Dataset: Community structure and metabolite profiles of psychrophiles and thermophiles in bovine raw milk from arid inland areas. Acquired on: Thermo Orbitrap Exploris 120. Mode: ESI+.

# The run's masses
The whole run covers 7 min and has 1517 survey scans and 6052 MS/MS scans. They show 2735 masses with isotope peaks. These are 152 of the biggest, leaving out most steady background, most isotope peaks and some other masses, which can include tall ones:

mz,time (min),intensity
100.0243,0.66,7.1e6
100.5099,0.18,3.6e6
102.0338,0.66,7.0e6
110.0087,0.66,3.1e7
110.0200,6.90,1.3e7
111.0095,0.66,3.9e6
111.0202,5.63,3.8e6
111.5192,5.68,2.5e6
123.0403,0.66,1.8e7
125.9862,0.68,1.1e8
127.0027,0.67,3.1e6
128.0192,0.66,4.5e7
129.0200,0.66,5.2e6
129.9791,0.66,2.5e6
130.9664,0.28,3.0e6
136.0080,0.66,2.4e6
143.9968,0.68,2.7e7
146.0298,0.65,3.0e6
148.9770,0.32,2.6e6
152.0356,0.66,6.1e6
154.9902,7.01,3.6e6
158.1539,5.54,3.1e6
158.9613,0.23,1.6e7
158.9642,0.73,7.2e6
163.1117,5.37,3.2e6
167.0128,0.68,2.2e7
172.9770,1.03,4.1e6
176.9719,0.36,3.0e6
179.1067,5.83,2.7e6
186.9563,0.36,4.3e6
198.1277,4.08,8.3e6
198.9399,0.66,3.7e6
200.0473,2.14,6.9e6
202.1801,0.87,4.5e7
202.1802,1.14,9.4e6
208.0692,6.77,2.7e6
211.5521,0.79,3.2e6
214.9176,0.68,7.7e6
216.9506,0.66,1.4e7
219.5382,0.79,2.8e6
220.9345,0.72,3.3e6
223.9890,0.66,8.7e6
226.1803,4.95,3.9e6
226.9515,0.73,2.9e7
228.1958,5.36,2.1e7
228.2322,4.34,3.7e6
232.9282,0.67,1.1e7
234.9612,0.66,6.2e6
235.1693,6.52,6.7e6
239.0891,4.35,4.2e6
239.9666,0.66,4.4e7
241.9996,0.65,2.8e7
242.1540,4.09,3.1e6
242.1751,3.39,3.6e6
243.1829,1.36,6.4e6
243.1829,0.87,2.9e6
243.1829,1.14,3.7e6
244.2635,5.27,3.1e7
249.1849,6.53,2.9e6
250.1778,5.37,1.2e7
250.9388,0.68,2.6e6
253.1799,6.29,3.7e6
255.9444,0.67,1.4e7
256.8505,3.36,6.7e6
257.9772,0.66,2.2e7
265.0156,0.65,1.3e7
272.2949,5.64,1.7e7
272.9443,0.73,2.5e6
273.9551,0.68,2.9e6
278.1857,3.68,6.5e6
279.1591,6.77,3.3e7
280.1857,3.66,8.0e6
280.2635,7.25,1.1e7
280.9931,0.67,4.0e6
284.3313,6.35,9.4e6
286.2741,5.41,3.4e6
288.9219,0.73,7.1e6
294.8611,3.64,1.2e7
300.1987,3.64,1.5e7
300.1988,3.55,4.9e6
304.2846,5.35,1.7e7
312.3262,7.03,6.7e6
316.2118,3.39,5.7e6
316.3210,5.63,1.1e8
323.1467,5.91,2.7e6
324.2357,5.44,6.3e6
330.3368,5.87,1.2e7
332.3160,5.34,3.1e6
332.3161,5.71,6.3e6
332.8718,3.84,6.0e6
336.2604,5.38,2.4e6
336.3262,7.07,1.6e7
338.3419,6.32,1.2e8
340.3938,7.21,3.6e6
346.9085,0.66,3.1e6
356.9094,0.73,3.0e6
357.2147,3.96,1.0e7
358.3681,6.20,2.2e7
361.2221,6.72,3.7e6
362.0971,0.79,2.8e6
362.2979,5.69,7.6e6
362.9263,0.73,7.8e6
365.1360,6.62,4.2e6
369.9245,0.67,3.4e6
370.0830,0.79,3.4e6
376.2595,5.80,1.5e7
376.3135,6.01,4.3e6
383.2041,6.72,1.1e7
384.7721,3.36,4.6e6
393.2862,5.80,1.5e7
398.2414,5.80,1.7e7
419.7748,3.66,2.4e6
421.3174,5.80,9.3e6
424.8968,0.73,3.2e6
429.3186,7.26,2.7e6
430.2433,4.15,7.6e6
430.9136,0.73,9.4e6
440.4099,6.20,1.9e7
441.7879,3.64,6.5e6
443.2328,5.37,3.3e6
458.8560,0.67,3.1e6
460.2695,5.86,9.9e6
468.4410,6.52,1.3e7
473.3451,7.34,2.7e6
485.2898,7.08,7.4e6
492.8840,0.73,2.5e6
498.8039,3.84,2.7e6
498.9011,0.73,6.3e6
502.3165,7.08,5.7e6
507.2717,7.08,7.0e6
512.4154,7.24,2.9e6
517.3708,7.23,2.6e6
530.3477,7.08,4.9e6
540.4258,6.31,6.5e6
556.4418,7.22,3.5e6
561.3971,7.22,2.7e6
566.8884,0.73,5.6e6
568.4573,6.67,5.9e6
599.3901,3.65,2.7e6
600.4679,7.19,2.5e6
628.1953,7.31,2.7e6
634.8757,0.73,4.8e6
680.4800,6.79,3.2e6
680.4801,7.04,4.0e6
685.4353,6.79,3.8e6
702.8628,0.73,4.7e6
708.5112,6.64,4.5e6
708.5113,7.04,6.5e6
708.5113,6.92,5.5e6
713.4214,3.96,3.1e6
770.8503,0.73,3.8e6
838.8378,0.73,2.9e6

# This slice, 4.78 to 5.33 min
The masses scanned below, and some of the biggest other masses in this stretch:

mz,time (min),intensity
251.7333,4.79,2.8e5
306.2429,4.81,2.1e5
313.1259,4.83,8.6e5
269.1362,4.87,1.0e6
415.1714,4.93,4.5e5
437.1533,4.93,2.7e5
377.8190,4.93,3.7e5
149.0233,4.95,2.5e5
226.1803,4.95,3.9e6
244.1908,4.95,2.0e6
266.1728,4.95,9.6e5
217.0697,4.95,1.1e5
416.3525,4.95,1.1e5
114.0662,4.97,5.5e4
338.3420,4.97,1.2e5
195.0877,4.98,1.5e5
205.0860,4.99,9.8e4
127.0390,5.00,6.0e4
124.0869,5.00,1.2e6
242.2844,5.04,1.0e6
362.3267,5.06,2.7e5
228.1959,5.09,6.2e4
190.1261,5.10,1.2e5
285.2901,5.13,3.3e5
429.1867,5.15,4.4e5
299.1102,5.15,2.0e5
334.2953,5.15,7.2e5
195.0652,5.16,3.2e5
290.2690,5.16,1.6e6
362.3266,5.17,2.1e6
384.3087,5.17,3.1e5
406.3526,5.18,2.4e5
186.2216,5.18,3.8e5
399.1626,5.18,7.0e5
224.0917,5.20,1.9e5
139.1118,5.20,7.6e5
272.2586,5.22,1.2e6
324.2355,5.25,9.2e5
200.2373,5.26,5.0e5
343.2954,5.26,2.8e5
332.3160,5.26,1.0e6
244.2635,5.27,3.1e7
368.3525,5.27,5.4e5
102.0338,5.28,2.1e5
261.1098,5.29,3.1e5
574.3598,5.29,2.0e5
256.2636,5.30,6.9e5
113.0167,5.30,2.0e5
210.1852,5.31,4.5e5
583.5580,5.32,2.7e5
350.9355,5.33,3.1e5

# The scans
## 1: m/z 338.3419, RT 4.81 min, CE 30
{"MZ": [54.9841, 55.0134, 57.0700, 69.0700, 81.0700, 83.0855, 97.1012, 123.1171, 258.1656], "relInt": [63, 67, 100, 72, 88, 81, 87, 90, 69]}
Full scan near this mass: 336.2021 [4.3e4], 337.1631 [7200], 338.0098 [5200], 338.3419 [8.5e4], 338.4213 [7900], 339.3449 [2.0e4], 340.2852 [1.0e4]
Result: The ion is C22H44NO+. (p = 0.96).
Peak assignments: 57.0700 C4H9+; 69.0700 C5H9+; 81.0700 C6H9+; 83.0855 C6H11+; 97.1012 C7H13+; 123.1171 C9H15+

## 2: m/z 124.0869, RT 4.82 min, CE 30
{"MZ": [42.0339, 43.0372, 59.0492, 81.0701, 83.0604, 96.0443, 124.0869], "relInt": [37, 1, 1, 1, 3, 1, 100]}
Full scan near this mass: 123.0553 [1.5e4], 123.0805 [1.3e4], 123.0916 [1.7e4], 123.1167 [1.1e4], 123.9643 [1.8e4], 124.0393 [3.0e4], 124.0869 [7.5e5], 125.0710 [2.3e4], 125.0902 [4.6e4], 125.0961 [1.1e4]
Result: The ion is C6H10N3+. (p = 0.98).
Peak assignments: 42.0339 C2H4N+ (C4H6N2 lost); 83.0604 C4H7N2+ (C2H3N lost); 124.0869 C6H10N3+ precursor

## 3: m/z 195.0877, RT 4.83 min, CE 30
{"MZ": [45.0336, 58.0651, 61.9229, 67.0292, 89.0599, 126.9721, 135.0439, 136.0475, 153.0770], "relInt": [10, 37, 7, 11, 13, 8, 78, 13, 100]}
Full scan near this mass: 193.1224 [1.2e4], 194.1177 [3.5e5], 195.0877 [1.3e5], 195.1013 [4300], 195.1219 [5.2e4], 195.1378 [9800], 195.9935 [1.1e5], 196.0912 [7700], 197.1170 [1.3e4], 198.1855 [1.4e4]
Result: The ion is C8H11N4O2+. (p = 0.93).
Peak assignments: 45.0336 C2H5O+ (C6H6N4O lost); 58.0651 C3H8N+ (C5H3N3O2 lost); 67.0292 C3H3N2+ (C5H8N2O2 lost); 153.0770 C6H9N4O+ (C2H2O lost)

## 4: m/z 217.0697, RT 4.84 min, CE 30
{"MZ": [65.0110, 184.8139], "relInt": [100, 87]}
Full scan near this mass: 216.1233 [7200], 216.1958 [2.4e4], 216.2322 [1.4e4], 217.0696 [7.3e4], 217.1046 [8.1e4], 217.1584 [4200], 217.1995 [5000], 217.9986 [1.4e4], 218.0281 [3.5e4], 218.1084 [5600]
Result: The ion is C8H10N4NaO2+. Another ion of the same compound would help confirm this. (p = 0.91)

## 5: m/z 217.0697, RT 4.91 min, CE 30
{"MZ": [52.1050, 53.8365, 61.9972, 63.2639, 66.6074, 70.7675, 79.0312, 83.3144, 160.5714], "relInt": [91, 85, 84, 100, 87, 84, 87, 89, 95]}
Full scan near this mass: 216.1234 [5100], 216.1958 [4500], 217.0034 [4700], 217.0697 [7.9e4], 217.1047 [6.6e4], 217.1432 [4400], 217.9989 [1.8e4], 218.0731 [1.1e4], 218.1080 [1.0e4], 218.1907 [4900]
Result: The ion is C8H10N4NaO2+. Another ion of the same compound would help confirm this. Much of the strong signal is not assigned to this ion.

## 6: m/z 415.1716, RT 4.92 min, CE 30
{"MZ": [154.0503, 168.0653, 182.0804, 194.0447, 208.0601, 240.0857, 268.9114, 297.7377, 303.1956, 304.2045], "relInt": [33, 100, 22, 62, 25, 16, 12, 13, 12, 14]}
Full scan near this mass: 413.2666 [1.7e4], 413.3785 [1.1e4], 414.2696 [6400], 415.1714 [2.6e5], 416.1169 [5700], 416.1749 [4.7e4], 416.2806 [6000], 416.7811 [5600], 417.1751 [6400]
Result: Tentative composition C18H27N2O9+. Another ion of the same compound would help confirm this. (p = 0.67).
Peak assignments: 154.0503 C7H8NO3+; 168.0653 C8H10NO3+; 182.0804 C9H12NO3+; 194.0447 C9H8NO4+; 208.0601 C10H10NO4+; 240.0857 C11H14NO5+ (C7H13NO4 lost)

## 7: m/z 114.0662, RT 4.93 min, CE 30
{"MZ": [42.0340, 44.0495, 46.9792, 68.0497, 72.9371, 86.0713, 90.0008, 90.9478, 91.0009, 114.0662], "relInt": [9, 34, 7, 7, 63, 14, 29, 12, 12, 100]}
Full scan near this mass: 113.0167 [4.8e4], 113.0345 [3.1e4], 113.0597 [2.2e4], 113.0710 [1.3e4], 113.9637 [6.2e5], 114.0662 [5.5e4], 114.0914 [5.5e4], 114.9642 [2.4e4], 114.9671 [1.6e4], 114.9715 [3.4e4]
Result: Tentative composition C4H8N3O+. The call may need more than this one scan. The spectrum may be mixed.

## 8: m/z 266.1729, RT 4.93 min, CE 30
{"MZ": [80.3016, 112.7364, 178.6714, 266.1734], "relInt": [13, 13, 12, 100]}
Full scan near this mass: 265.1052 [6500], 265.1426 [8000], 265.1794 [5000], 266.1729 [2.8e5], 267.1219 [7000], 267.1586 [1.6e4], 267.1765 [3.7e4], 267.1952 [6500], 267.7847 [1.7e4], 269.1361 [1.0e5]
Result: The ion is C13H25NNaO3+. Another ion of the same compound would help confirm this.

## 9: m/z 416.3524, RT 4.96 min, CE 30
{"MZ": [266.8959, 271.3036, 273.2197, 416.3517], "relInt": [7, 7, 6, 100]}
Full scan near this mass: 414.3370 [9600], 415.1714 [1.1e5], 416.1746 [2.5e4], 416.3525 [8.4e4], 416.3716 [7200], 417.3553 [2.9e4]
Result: Tentative composition C27H46NO2+.

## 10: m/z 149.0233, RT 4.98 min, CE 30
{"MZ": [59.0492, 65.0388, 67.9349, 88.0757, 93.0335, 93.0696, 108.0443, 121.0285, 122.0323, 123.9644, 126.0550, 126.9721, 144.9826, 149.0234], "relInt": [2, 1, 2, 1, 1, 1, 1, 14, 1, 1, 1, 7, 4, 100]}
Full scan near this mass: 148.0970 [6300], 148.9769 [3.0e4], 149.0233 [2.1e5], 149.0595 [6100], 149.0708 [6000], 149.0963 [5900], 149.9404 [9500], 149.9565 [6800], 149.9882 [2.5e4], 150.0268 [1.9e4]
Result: The ion is C8H5O3+.

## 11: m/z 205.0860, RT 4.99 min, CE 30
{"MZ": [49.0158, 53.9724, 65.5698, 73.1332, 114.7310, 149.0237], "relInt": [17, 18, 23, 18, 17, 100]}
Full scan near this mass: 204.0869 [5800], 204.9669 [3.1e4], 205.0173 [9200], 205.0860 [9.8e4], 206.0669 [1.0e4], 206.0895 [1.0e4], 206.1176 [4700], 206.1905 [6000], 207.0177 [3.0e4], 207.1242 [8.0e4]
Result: The ion is C12H13O3+. (p = 0.95).
Peak assignments: 149.0237 C8H5O3+ (C4H8 lost)
Ranked candidates for C12H14O4 [M+H-H2O]+: Monobutyl phthalate, CCCCOC(=O)c1ccccc1C(=O)O: 13%; not listed: 87%

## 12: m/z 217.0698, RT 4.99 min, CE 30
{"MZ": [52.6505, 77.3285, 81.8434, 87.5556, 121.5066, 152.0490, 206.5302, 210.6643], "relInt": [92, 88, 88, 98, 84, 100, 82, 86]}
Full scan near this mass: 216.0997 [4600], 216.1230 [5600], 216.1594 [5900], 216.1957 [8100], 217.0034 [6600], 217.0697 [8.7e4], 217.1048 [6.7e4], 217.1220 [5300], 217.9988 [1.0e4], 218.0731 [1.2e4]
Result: The ion is C8H10N4NaO2+. Another ion of the same compound would help confirm this. Much of the strong signal is not assigned to this ion.

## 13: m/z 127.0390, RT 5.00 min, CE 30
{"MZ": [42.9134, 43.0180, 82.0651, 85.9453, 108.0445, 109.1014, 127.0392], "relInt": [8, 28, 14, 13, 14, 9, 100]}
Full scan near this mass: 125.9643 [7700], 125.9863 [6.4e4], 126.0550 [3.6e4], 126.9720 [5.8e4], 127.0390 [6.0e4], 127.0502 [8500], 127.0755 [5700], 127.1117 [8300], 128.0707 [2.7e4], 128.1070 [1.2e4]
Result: Tentative composition C6H7O3+. The spectrum may be mixed.

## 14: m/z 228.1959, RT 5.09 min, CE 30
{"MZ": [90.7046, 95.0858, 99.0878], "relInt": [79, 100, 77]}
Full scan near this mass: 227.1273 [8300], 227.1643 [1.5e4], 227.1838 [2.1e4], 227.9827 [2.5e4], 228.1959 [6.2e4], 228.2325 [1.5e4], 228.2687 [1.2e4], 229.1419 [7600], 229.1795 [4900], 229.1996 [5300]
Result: The ion is C13H26NO2+. This scan alone may not settle the call. Much of the strong signal is not assigned to this ion.

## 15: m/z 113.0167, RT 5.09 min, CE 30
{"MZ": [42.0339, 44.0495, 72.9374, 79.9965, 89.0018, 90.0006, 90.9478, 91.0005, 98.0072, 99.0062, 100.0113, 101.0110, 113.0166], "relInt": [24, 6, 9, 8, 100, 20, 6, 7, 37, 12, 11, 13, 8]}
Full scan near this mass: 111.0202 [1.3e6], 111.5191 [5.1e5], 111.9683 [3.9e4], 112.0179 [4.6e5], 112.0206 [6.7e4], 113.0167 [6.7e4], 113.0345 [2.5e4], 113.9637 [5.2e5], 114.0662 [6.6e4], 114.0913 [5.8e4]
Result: No confident formula. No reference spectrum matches. The spectrum may be mixed.

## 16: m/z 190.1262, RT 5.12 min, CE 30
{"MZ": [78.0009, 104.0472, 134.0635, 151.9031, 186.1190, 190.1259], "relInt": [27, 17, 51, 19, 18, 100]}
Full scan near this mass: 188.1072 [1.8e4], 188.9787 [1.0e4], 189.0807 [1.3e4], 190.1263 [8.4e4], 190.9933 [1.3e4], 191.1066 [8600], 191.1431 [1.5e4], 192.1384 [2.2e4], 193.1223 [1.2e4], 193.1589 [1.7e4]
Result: C9H20NOS+; most likely C9H19NOS as [M+H]+. No structure assigned. (p = 0.85).
Peak assignments: 78.0009 CH4NOS+ (C8H16 lost); 134.0635 C5H12NOS+ (C4H8 lost); 190.1259 C9H20NOS+ precursor
Ranked candidates for C9H19NOS [M+H]+: EPTC, CCCN(CCC)C(=O)SCC: 32%; not listed: 68%

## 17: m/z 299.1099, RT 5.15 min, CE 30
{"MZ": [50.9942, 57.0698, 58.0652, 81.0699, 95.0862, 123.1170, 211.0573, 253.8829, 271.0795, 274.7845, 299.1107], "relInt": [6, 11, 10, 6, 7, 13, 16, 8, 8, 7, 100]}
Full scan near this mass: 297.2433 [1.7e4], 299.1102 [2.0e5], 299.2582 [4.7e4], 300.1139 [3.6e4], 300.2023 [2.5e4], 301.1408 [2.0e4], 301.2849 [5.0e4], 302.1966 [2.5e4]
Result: Tentatively Triethyl citrate, CCOC(=O)CC(O)(CC(=O)OCC)C(=O)OCC (C12H20O7, [M+Na]+). (p = 0.61).
Peak assignments: 57.0698 C4H9+; 81.0699 C6H9+; 95.0862 C7H11+; 123.1170 C9H15+ (C3H5NaO7 lost); 211.0573 C8H12NaO5+ (C4H8O2 lost); 271.0795 C10H16NaO7+ (C2H4 lost); 299.1107 C12H20NaO7+ precursor
Ranked candidates for C12H20O7 [M+Na]+: Triethyl citrate, CCOC(=O)CC(O)(CC(=O)OCC)C(=O)OCC: 61%; not listed: 39%

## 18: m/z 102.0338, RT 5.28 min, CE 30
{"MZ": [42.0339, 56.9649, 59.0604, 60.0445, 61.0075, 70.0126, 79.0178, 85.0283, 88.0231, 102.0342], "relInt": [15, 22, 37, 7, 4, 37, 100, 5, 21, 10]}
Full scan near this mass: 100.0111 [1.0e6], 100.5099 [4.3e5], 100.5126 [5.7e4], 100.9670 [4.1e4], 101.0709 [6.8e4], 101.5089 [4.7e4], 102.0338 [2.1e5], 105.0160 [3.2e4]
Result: No confident formula. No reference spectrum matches.

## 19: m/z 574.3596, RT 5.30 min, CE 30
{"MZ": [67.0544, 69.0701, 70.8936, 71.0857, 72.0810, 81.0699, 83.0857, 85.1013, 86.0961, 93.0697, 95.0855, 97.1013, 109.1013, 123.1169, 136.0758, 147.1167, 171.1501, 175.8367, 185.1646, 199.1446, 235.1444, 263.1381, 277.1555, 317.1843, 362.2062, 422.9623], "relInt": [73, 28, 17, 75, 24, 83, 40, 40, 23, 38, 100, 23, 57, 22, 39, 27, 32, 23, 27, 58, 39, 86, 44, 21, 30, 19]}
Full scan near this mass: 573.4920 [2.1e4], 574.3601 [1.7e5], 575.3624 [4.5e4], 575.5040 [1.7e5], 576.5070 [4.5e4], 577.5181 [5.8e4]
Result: Small ions: 147.1167 C11H15+, 136.0758 C8H10NO+, 123.1169 C9H15+, 109.1013 C8H13+, 97.1013 C7H13+, 95.0855 C7H11+, 93.0697 C7H9+, 86.0961 C5H12N+, 85.1013 C6H13+, 83.0857 C6H11+, 81.0699 C6H9+, 72.0810 C4H10N+, 71.0857 C5H11+, 69.0701 C5H9+, 67.0544 C5H7+. Possible markers: 136.0758 (tyrosine immonium), 86.0961 (leucine or isoleucine immonium). No confident formula. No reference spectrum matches.

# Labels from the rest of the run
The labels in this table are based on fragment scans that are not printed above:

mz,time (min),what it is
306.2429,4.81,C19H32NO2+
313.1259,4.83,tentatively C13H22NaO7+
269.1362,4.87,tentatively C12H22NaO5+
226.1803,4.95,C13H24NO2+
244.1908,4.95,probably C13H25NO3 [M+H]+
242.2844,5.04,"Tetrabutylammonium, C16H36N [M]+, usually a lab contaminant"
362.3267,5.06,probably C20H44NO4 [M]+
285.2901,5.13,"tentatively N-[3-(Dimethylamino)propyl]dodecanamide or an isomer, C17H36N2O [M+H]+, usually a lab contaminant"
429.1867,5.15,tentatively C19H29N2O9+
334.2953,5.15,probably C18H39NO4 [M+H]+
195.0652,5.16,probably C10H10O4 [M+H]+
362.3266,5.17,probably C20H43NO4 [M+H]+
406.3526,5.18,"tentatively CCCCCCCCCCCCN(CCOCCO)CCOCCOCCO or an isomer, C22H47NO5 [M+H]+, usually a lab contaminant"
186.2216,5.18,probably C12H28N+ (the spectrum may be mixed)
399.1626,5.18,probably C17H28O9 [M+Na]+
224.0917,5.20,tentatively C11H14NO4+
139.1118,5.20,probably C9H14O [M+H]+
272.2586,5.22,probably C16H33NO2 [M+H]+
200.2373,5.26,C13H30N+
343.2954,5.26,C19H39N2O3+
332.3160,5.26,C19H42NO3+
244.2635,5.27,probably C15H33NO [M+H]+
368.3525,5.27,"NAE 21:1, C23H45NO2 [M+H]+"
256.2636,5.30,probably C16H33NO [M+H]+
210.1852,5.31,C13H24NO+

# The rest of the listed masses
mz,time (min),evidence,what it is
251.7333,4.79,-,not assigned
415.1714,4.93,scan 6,tentatively C18H27N2O9+
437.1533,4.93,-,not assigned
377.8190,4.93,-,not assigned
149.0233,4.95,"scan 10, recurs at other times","probably C8H5O3+ (perhaps background, or a peak's tail)"
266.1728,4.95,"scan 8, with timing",probably [M+Na]+ of the molecule that gives 244.1908 (C13H25NO3)
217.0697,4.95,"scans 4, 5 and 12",probably C8H10N4NaO2+
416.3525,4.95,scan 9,tentatively C27H46NO2+
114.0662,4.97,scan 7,tentatively C4H8N3O+ (the spectrum may be mixed)
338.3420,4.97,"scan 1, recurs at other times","C22H44NO+ (perhaps background, or a peak's tail)"
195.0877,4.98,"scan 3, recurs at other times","C8H11N4O2+ (perhaps background, or a peak's tail)"
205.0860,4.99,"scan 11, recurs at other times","C12H13O3+ (perhaps background, or a peak's tail)"
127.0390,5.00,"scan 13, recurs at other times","tentatively C6H7O3+ (the spectrum may be mixed) (perhaps background, or a peak's tail)"
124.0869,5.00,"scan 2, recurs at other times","C6H10N3+ (perhaps background, or a peak's tail)"
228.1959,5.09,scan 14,probably C13H26NO2+ (the spectrum may be mixed)
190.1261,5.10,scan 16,probably C9H19NOS [M+H]+
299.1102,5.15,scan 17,"tentatively Triethyl citrate, C12H20O7 [M+Na]+, usually a lab contaminant"
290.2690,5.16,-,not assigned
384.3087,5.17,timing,probably [M+Na]+ of the molecule that gives 362.3266 (C20H43NO4)
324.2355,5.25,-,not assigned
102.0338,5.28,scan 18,not assigned
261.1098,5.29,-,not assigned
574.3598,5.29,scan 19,not assigned
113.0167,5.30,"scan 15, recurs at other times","not assigned (perhaps background, or a peak's tail)"
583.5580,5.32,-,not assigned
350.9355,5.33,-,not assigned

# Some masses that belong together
- At 4.95 min, 2 masses probably come from one molecule, C13H25NO3: 244.1908 [M+H]+ and 266.1728 [M+Na]+.
- At 5.17 min, 2 masses probably come from one molecule, C20H43NO4: 362.3266 [M+H]+ and 384.3087 [M+Na]+.